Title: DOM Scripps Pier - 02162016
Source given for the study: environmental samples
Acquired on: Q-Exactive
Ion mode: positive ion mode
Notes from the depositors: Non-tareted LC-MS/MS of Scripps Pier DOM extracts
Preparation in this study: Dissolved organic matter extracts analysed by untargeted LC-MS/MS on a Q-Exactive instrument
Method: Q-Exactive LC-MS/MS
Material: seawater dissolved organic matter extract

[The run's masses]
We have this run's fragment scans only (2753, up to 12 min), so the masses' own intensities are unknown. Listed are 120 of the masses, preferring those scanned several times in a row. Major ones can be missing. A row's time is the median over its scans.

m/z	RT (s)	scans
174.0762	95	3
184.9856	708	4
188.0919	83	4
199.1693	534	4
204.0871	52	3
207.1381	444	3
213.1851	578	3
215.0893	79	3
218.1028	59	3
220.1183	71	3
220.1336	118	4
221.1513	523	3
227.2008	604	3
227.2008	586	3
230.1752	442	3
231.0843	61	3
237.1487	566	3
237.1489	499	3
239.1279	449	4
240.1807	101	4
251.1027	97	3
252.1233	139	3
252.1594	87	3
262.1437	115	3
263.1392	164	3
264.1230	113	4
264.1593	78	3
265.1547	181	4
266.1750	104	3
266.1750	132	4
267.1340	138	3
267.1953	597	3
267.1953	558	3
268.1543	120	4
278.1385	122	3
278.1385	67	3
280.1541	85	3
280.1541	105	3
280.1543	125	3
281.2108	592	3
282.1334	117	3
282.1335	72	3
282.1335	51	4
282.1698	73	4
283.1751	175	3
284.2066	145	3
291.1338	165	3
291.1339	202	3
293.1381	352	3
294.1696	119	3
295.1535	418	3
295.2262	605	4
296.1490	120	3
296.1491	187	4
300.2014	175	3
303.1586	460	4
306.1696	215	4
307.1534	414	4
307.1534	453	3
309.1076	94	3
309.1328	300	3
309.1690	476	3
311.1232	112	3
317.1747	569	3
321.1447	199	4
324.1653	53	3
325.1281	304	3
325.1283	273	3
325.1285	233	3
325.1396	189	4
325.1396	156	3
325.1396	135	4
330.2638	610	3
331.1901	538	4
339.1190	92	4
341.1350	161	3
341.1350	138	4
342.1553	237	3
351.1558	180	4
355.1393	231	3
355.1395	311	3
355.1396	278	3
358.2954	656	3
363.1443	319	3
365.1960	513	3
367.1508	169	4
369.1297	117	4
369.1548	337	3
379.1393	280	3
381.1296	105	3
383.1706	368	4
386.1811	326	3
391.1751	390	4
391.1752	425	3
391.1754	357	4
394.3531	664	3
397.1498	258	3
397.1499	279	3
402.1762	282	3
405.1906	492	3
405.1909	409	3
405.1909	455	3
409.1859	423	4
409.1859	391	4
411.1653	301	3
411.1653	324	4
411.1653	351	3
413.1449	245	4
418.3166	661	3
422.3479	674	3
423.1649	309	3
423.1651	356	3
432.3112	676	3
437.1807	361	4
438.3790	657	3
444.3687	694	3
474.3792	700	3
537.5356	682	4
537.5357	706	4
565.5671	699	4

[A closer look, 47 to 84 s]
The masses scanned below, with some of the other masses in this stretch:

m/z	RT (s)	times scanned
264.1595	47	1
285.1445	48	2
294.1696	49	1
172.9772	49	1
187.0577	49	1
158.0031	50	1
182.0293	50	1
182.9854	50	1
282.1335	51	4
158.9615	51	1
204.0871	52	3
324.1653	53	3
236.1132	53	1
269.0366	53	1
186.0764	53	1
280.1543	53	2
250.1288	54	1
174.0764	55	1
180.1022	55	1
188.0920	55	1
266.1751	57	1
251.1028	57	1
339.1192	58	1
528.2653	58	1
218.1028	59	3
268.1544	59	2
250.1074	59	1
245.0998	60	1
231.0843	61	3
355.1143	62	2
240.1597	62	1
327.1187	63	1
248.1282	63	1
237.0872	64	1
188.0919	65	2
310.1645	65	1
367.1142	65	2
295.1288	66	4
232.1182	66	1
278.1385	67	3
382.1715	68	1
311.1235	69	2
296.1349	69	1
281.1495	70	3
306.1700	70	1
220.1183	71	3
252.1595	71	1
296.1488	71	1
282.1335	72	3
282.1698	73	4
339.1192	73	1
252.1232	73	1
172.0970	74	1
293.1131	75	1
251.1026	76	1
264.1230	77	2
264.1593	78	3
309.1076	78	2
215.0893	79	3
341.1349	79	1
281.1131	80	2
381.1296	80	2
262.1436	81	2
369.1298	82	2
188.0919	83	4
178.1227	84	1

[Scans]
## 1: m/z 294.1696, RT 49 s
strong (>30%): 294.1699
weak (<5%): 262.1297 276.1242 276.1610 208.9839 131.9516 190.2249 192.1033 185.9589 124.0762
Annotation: Ion formula C16H24NO4+; adduct and structure open. A better scan would help confirm this.

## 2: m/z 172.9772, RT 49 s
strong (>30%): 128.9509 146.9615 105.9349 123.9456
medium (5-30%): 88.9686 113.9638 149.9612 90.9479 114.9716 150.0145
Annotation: Reads as inorganic or metal-containing ion. (p = 0.80)

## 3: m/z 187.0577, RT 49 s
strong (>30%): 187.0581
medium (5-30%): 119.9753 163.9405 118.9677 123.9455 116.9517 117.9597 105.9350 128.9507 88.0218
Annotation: Tentative composition C6H12NaO5+. A better scan would help confirm this.

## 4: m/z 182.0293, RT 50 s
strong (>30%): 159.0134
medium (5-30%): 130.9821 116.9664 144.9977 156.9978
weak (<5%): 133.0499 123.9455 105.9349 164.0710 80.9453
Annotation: Reads as inorganic or metal-containing ion. A better scan would help confirm this. (p = 0.78)

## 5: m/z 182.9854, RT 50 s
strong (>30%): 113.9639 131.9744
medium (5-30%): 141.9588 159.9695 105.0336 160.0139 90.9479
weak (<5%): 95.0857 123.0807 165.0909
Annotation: Probably not a sample metabolite as such: iron adduct ion, FeC5H7N2O2+. A better scan would help confirm this. (p = 0.91)

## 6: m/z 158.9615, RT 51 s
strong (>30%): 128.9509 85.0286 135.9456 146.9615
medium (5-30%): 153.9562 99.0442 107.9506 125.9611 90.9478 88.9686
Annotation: Reads as salt cluster ion. (p = 0.80)

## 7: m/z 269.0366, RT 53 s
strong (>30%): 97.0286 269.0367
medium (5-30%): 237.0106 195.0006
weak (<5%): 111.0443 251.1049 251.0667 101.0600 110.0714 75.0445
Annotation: Losses from the precursor: CH4O to 237.0106. Formula candidates: C16H10ClO2+ 0.57. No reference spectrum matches.

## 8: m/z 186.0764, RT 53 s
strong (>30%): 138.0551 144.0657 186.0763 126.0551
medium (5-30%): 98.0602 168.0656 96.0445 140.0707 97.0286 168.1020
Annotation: Ion formula C8H12NO4+; adduct and structure open. (p = 1.00). Likely class: Organooxygen compounds. Possibly formed in the source.
Peak formulas, by exact mass: m/z 186.0763 C8H12NO4+ (precursor) | m/z 168.0656 C8H10NO3+ (H2O lost) | m/z 144.0657 C6H10NO3+ (C2H2O lost) | m/z 140.0707 C7H10NO2+ (CH2O2 lost) | m/z 138.0551 C7H8NO2+ (CH4O2 lost) | m/z 126.0551 C6H8NO2+ (C2H4O2 lost) | m/z 98.0602 C5H8NO+ (C3H4O3 lost) | m/z 97.0286 C5H5O2+ (C3H7NO2 lost) | m/z 96.0445 C5H6NO+ (C3H6O3 lost)

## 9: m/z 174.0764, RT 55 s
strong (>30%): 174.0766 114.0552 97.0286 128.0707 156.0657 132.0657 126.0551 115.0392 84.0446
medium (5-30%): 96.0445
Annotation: Ion formula C7H12NO4+; adduct and structure open. (p = 1.00).
Peak formulas, by exact mass: m/z 174.0766 C7H12NO4+ (precursor) | m/z 156.0657 C7H10NO3+ (H2O lost) | m/z 132.0657 C5H10NO3+ (C2H2O lost) | m/z 128.0707 C6H10NO2+ (CH2O2 lost) | m/z 126.0551 C6H8NO2+ (CH4O2 lost) | m/z 115.0392 C5H7O3+ (C2H5NO lost) | m/z 114.0552 C5H8NO2+ (C2H4O2 lost) | m/z 97.0286 C5H5O2+ (C2H7NO2 lost) | m/z 96.0445 C5H6NO+ (C2H6O3 lost) | m/z 84.0446 C4H6NO+ (C3H6O3 lost)

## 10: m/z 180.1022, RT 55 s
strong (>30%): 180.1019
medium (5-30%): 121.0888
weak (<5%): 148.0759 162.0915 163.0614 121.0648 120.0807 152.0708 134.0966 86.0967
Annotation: Ion C10H14NO2+, likely [M+H]+ of C10H13NO2; structure open. (p = 0.73).
Peak formulas, by exact mass: m/z 180.1019 C10H14NO2+ (precursor) | m/z 162.0915 C10H12NO+ (H2O lost) | m/z 152.0708 C8H10NO2+ (C2H4 lost) | m/z 148.0759 C9H10NO+ (CH4O lost) | m/z 134.0966 C9H12N+ (CH2O2 lost) | m/z 121.0888 C8H11N+• | m/z 121.0648 C8H9O+ (C2H5NO lost) | m/z 120.0807 C8H10N+ (C2H4O2 lost)

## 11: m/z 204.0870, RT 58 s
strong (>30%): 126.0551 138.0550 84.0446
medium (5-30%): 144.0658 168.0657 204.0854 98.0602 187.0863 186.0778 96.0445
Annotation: Ion formula C8H14NO5+; adduct and structure open. (p = 1.00).
Peak formulas, by exact mass: m/z 204.0854 C8H14NO5+ (precursor) | m/z 168.0657 C8H10NO3+ (2 H2O lost) | m/z 144.0658 C6H10NO3+ (C2H4O2 lost) | m/z 138.0550 C7H8NO2+ | m/z 126.0551 C6H8NO2+ (C2H6O3 lost) | m/z 98.0602 C5H8NO+ | m/z 96.0445 C5H6NO+ | m/z 84.0446 C4H6NO+

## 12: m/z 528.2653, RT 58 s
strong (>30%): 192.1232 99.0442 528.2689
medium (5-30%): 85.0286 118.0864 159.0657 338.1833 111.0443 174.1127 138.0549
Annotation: Ion C22H42NO13+, likely [M+H]+ of C22H41NO13; structure open. (p = 0.93). Likely class: Organooxygen compounds.
Peak formulas, by exact mass: m/z 528.2689 C22H42NO13+ (precursor) | m/z 192.1232 C8H18NO4+ | m/z 174.1127 C8H16NO3+ | m/z 159.0657 C7H11O4+ | m/z 138.0549 C7H8NO2+ | m/z 118.0864 C5H12NO2+ | m/z 111.0443 C6H7O2+ | m/z 99.0442 C5H7O2+ | m/z 85.0286 C4H5O2+

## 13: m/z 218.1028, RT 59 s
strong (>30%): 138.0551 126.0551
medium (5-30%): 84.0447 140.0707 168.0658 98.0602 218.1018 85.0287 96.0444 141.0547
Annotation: Ion formula C9H16NO5+; adduct and structure open. (p = 1.00).
Peak formulas, by exact mass: m/z 218.1018 C9H16NO5+ (precursor) | m/z 168.0658 C8H10NO3+ | m/z 141.0547 C7H9O3+ (C2H7NO2 lost) | m/z 140.0707 C7H10NO2+ (C2H6O3 lost) | m/z 138.0551 C7H8NO2+ | m/z 126.0551 C6H8NO2+ (C3H8O3 lost) | m/z 98.0602 C5H8NO+ | m/z 96.0444 C5H6NO+ | m/z 85.0287 C4H5O2+ | m/z 84.0447 C4H6NO+

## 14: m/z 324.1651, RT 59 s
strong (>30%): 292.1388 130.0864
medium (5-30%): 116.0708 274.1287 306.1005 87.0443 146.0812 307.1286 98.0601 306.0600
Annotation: Ion C13H26NO8+, likely [M+H]+ of C13H25NO8; structure open. (p = 0.94). Likely class: Organooxygen compounds.
Peak formulas, by exact mass: m/z 292.1388 C12H22NO7+ (CH4O lost) | m/z 274.1287 C12H20NO6+ | m/z 146.0812 C6H12NO3+ | m/z 130.0864 C6H12NO2+ | m/z 116.0708 C5H10NO2+ | m/z 98.0601 C5H8NO+ | m/z 87.0443 C4H7O2+

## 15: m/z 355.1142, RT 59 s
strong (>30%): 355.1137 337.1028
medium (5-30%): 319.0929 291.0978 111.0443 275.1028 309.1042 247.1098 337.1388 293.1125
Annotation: Ion C15H19N2O8+, likely [M+H]+ of C15H18N2O8; structure open. (p = 0.87).
Candidates for C15H18N2O8 [M+H]+, with the chance of each: O=C(O)CCCC(NC=CC1=CC(C(=O)O)=NC(C(=O)O)C1)C(=O)O (in silico), p=0.08 | Nc1c(CC(=O)O)c(N)c(CC(=O)O)c(CC(=O)O)c1CCC(=O)O, p=0.04 | Nc1c(CCC(=O)O)c(CC(=O)O)c(N)c(CC(=O)O)c1CC(=O)O, p=0.03 | not listed, p=0.85
Peak formulas, by exact mass: m/z 355.1137 C15H19N2O8+ (precursor) | m/z 337.1028 C15H17N2O7+ (H2O lost) | m/z 319.0929 C15H15N2O6+ (2 H2O lost) | m/z 293.1125 C14H17N2O5+ (CH2O3 lost) | m/z 291.0978 C14H15N2O5+ (CH2O2 + H2O lost) | m/z 275.1028 C14H15N2O4+ (CH4O4 lost) | m/z 111.0443 C6H7O2+

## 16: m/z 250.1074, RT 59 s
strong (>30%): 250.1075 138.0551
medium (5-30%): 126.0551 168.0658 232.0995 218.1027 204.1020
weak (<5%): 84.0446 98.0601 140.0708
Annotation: Ion formula C13H16NO4+; adduct and structure open. (p = 0.93).
Peak formulas, by exact mass: m/z 250.1075 C13H16NO4+ (precursor) | m/z 204.1020 C12H14NO2+ (CH2O2 lost) | m/z 168.0658 C8H10NO3+ (C5H6O lost) | m/z 140.0708 C7H10NO2+ | m/z 138.0551 C7H8NO2+ | m/z 126.0551 C6H8NO2+ | m/z 98.0601 C5H8NO+ | m/z 84.0446 C4H6NO+

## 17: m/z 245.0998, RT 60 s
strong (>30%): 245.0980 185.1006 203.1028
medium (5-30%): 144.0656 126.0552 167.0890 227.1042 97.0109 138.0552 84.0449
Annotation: By mass alone: 138.0552 C7H8NO2+, 126.0552 C6H8NO2+, 84.0449 C4H6NO+. Formula: undetermined. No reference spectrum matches.

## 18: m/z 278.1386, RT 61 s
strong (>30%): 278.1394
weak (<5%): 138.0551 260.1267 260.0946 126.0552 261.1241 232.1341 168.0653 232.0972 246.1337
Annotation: Ion formula C15H20NO4+; adduct and structure open. (p = 0.99).
Peak formulas, by exact mass: m/z 278.1394 C15H20NO4+ (precursor) | m/z 232.1341 C14H18NO2+ (CH2O2 lost) | m/z 232.0972 C13H14NO3+ (C2H6O lost) | m/z 168.0653 C8H10NO3+ | m/z 138.0551 C7H8NO2+ | m/z 126.0552 C6H8NO2+

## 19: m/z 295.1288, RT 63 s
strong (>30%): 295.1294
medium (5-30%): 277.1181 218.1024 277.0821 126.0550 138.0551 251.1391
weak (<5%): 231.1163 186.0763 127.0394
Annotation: Ion formula C14H19N2O5+; adduct and structure open. (p = 0.99).
Peak formulas, by exact mass: m/z 295.1294 C14H19N2O5+ (precursor) | m/z 277.1181 C14H17N2O4+ (H2O lost) | m/z 251.1391 C13H19N2O3+ (CO2 lost) | m/z 218.1024 C9H16NO5+ (C5H3N lost) | m/z 186.0763 C8H12NO4+ | m/z 138.0551 C7H8NO2+ | m/z 127.0394 C6H7O3+ | m/z 126.0550 C6H8NO2+

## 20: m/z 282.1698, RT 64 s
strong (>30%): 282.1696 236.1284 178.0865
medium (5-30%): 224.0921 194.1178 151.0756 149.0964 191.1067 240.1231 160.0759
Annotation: Ion formula C15H24NO4+; adduct and structure open. (p = 1.00).
Peak formulas, by exact mass: m/z 282.1696 C15H24NO4+ (precursor) | m/z 240.1231 C12H18NO4+ (C3H6 lost) | m/z 236.1284 C13H18NO3+ (C2H6O lost) | m/z 224.0921 C11H14NO4+ (C4H10 lost) | m/z 194.1178 C11H16NO2+ (C4H8O2 lost) | m/z 191.1067 C12H15O2+ (C3H9NO2 lost) | m/z 178.0865 C10H12NO2+ | m/z 151.0756 C9H11O2+ | m/z 149.0964 C10H13O+

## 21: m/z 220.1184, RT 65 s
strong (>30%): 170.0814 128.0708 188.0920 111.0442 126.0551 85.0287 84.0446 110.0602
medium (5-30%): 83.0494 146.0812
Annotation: Ion C9H18NO5+, likely [M+H]+ of C9H17NO5; structure open. (p = 0.99). Likely class: Organooxygen compounds.
Peak formulas, by exact mass: m/z 188.0920 C8H14NO4+ (CH4O lost) | m/z 170.0814 C8H12NO3+ | m/z 146.0812 C6H12NO3+ (C3H6O2 lost) | m/z 128.0708 C6H10NO2+ (C3H8O3 lost) | m/z 126.0551 C6H8NO2+ | m/z 111.0442 C6H7O2+ | m/z 110.0602 C6H8NO+ | m/z 85.0287 C4H5O2+ | m/z 84.0446 C4H6NO+ | m/z 83.0494 C5H7O+

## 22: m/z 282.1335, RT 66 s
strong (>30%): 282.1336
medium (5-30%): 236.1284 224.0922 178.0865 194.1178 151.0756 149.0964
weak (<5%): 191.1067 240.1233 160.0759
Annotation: Ion C14H20NO5+, likely [M+H]+ of C14H19NO5; structure open. (p = 0.96). Likely class: Carboxylic acids and derivatives.
Candidates for C14H19NO5 [M+H]+, with the chance of each: CC(=O)C=CC=C(C)C1CNC(C(=O)O)C1CC(=O)O (in silico), p=0.22 | not listed, p=0.78
Peak formulas, by exact mass: m/z 282.1336 C14H20NO5+ (precursor) | m/z 240.1233 C12H18NO4+ (C2H2O lost) | m/z 236.1284 C13H18NO3+ (CH2O2 lost) | m/z 224.0922 C11H14NO4+ (C3H6O lost) | m/z 194.1178 C11H16NO2+ (C3H4O3 lost) | m/z 191.1067 C12H15O2+ (C2H5NO3 lost) | m/z 178.0865 C10H12NO2+ | m/z 160.0759 C10H10NO+ | m/z 151.0756 C9H11O2+ | m/z 149.0964 C10H13O+

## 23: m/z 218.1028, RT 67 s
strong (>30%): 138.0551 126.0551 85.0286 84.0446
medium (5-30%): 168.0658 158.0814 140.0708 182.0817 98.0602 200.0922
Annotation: Ion formula C9H16NO5+; adduct and structure open. (p = 1.00).
Peak formulas, by exact mass: m/z 200.0922 C9H14NO4+ (H2O lost) | m/z 182.0817 C9H12NO3+ (2 H2O lost) | m/z 168.0658 C8H10NO3+ | m/z 158.0814 C7H12NO3+ (C2H4O2 lost) | m/z 140.0708 C7H10NO2+ (C2H6O3 lost) | m/z 138.0551 C7H8NO2+ | m/z 126.0551 C6H8NO2+ (C3H8O3 lost) | m/z 98.0602 C5H8NO+ | m/z 85.0286 C4H5O2+ | m/z 84.0446 C4H6NO+

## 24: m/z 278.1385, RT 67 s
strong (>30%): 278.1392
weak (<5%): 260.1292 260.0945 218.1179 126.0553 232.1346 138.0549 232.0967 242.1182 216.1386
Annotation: Ion formula C15H20NO4+; adduct and structure open. (p = 0.99).
Peak formulas, by exact mass: m/z 278.1392 C15H20NO4+ (precursor) | m/z 260.1292 C15H18NO3+ (H2O lost) | m/z 242.1182 C15H16NO2+ (2 H2O lost) | m/z 232.0967 C13H14NO3+ (C2H6O lost) | m/z 218.1179 C13H16NO2+ (C2H4O2 lost) | m/z 216.1386 C14H18NO+ (CH2O3 lost) | m/z 138.0549 C7H8NO2+ | m/z 126.0553 C6H8NO2+

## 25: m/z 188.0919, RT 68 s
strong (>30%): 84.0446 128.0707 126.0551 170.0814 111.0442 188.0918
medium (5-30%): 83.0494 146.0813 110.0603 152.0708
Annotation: Ion formula C8H14NO4+; adduct and structure open. (p = 1.00). Likely class: Organooxygen compounds. Possibly formed in the source.
Peak formulas, by exact mass: m/z 188.0918 C8H14NO4+ (precursor) | m/z 170.0814 C8H12NO3+ (H2O lost) | m/z 152.0708 C8H10NO2+ (2 H2O lost) | m/z 146.0813 C6H12NO3+ (C2H2O lost) | m/z 128.0707 C6H10NO2+ (C2H4O2 lost) | m/z 126.0551 C6H8NO2+ (C2H6O2 lost) | m/z 111.0442 C6H7O2+ (C2H7NO2 lost) | m/z 110.0603 C6H8NO+ (C2H6O3 lost) | m/z 84.0446 C4H6NO+ | m/z 83.0494 C5H7O+

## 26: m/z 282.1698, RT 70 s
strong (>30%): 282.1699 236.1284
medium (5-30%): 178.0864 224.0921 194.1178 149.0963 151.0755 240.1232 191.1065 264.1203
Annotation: Ion formula C15H24NO4+; adduct and structure open. (p = 1.00).
Peak formulas, by exact mass: m/z 282.1699 C15H24NO4+ (precursor) | m/z 240.1232 C12H18NO4+ (C3H6 lost) | m/z 236.1284 C13H18NO3+ (C2H6O lost) | m/z 224.0921 C11H14NO4+ (C4H10 lost) | m/z 194.1178 C11H16NO2+ (C4H8O2 lost) | m/z 191.1065 C12H15O2+ (C3H9NO2 lost) | m/z 178.0864 C10H12NO2+ | m/z 151.0755 C9H11O2+ | m/z 149.0963 C10H13O+

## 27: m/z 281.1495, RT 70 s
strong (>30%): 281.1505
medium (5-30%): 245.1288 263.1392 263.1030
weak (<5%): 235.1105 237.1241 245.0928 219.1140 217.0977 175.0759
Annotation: Ion formula C14H21N2O4+; adduct and structure open. (p = 0.99).
Candidates for C14H20N2O4 [M+H]+, with the chance of each: NCCCC(NC(Cc1ccccc1)C(=O)O)C(=O)O, p=0.15 | 2,5-bis(propylamino)terephthalic acid, CCCNc1cc(C(=O)O)c(NCCC)cc1C(=O)O, p=0.09 | not listed, p=0.76
Peak formulas, by exact mass: m/z 281.1505 C14H21N2O4+ (precursor) | m/z 263.1392 C14H19N2O3+ (H2O lost) | m/z 245.1288 C14H17N2O2+ (2 H2O lost) | m/z 237.1241 C12H17N2O3+ (C2H4O lost) | m/z 219.1140 C12H15N2O2+ (C2H6O2 lost) | m/z 217.0977 C12H13N2O2+ | m/z 175.0759 C11H11O2+

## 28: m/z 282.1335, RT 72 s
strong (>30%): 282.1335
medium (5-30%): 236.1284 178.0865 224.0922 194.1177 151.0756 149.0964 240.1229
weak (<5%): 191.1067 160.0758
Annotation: Ion C14H20NO5+, likely [M+H]+ of C14H19NO5; structure open. (p = 0.95). Likely class: Carboxylic acids and derivatives.
Candidates for C14H19NO5 [M+H]+, with the chance of each: CC(=O)C=CC=C(C)C1CNC(C(=O)O)C1CC(=O)O (in silico), p=0.22 | not listed, p=0.78
Peak formulas, by exact mass: m/z 282.1335 C14H20NO5+ (precursor) | m/z 240.1229 C12H18NO4+ (C2H2O lost) | m/z 236.1284 C13H18NO3+ (CH2O2 lost) | m/z 224.0922 C11H14NO4+ (C3H6O lost) | m/z 194.1177 C11H16NO2+ (C3H4O3 lost) | m/z 191.1067 C12H15O2+ (C2H5NO3 lost) | m/z 178.0865 C10H12NO2+ | m/z 160.0758 C10H10NO+ | m/z 151.0756 C9H11O2+ | m/z 149.0964 C10H13O+

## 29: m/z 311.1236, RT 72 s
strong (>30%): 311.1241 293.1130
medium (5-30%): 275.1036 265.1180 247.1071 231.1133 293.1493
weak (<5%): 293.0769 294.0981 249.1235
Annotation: Ion C14H19N2O6+, likely [M+H]+ of C14H18N2O6; structure open. (p = 0.87).
Peak formulas, by exact mass: m/z 311.1241 C14H19N2O6+ (precursor) | m/z 294.0981 C14H16NO6+ (NH3 lost) | m/z 293.1130 C14H17N2O5+ (H2O lost) | m/z 275.1036 C14H15N2O4+ (2 H2O lost) | m/z 265.1180 C13H17N2O4+ (CH2O2 lost) | m/z 249.1235 C13H17N2O3+ (CH2O3 lost) | m/z 247.1071 C13H15N2O3+ (CH2O2 + H2O lost) | m/z 231.1133 C13H15N2O2+ (CH4O4 lost)

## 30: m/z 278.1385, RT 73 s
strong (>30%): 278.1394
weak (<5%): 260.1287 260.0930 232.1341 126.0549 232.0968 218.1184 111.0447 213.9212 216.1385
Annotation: Ion formula C15H20NO4+; adduct and structure open. (p = 0.98).
Peak formulas, by exact mass: m/z 278.1394 C15H20NO4+ (precursor) | m/z 260.1287 C15H18NO3+ (H2O lost) | m/z 232.1341 C14H18NO2+ (CH2O2 lost) | m/z 232.0968 C13H14NO3+ (C2H6O lost) | m/z 218.1184 C13H16NO2+ (C2H4O2 lost) | m/z 216.1385 C14H18NO+ (CH2O3 lost) | m/z 126.0549 C6H8NO2+ | m/z 111.0447 C6H7O2+

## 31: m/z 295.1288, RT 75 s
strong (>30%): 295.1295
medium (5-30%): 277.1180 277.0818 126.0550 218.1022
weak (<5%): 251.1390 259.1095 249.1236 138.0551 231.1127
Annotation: Ion formula C14H19N2O5+; adduct and structure open. (p = 1.00).
Peak formulas, by exact mass: m/z 295.1295 C14H19N2O5+ (precursor) | m/z 277.1180 C14H17N2O4+ (H2O lost) | m/z 251.1390 C13H19N2O3+ (CO2 lost) | m/z 249.1236 C13H17N2O3+ (CH2O2 lost) | m/z 231.1127 C13H15N2O2+ (CH2O2 + H2O lost) | m/z 218.1022 C9H16NO5+ (C5H3N lost) | m/z 138.0551 C7H8NO2+ | m/z 126.0550 C6H8NO2+

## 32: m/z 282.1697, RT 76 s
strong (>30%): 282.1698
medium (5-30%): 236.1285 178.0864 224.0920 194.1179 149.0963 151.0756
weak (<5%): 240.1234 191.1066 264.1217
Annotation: Ion formula C15H24NO4+; adduct and structure open. (p = 1.00).
Peak formulas, by exact mass: m/z 282.1698 C15H24NO4+ (precursor) | m/z 240.1234 C12H18NO4+ (C3H6 lost) | m/z 236.1285 C13H18NO3+ (C2H6O lost) | m/z 224.0920 C11H14NO4+ (C4H10 lost) | m/z 194.1179 C11H16NO2+ (C4H8O2 lost) | m/z 191.1066 C12H15O2+ (C3H9NO2 lost) | m/z 178.0864 C10H12NO2+ | m/z 151.0756 C9H11O2+ | m/z 149.0963 C10H13O+

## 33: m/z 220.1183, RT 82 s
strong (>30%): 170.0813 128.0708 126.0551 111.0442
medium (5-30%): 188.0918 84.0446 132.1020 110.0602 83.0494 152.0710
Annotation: Ion C9H18NO5+, likely [M+H]+ of C9H17NO5; structure open. (p = 0.98). Likely class: Organooxygen compounds.
Peak formulas, by exact mass: m/z 188.0918 C8H14NO4+ (CH4O lost) | m/z 170.0813 C8H12NO3+ | m/z 152.0710 C8H10NO2+ | m/z 132.1020 C6H14NO2+ (C3H4O3 lost) | m/z 128.0708 C6H10NO2+ (C3H8O3 lost) | m/z 126.0551 C6H8NO2+ | m/z 111.0442 C6H7O2+ | m/z 110.0602 C6H8NO+ | m/z 84.0446 C4H6NO+ | m/z 83.0494 C5H7O+

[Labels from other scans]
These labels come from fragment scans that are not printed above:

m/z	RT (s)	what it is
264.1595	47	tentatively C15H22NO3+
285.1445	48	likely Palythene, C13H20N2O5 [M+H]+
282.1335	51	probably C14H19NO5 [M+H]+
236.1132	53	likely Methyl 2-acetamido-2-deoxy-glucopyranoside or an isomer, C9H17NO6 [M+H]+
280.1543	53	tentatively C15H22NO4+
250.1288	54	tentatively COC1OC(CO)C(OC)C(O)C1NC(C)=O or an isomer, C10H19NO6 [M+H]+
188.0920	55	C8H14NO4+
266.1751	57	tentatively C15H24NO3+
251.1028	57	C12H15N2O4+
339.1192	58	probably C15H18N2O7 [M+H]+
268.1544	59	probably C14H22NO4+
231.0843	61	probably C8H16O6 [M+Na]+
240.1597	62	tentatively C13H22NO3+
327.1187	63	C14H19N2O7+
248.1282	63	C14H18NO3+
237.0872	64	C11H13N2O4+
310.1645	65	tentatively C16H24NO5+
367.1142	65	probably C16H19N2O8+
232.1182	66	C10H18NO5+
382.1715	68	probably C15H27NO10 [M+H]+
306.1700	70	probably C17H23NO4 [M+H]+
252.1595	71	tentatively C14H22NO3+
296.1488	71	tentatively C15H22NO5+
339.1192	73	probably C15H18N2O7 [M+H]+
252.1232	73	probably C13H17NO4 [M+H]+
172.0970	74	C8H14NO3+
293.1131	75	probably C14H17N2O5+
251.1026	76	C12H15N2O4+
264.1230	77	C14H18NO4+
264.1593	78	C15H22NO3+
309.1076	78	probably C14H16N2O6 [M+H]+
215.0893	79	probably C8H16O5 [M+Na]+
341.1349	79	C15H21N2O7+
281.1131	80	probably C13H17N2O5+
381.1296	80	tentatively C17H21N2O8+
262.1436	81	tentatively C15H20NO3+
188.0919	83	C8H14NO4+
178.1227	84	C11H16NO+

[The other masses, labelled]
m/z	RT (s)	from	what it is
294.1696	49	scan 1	probably C16H24NO4+
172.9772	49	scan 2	probably an inorganic or metal-containing ion
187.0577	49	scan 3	tentatively C6H12NaO5+
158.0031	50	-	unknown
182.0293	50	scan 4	probably an inorganic or metal-containing ion
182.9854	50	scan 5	probably an iron adduct ion
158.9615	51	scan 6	probably a salt cluster ion
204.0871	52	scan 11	C8H14NO5+
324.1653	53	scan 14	probably C13H25NO8 [M+H]+
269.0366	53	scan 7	unknown
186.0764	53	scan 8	C8H12NO4+
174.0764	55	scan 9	C7H12NO4+
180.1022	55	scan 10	probably C10H13NO2 [M+H]+
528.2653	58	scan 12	probably C22H41NO13 [M+H]+
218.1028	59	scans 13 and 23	C9H16NO5+
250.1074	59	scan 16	C13H16NO4+
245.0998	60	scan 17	unknown
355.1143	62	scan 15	probably C15H18N2O8 [M+H]+
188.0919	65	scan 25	C8H14NO4+
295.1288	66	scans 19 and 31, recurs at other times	C14H19N2O5+ (perhaps background, or a peak's tail)
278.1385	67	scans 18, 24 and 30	C15H20NO4+
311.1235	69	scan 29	probably C14H18N2O6 [M+H]+
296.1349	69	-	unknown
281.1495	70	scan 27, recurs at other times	C14H21N2O4+ (perhaps background, or a peak's tail)
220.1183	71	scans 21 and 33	probably C9H17NO5 [M+H]+
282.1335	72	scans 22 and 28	probably C14H19NO5 [M+H]+
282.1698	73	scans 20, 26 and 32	C15H24NO4+
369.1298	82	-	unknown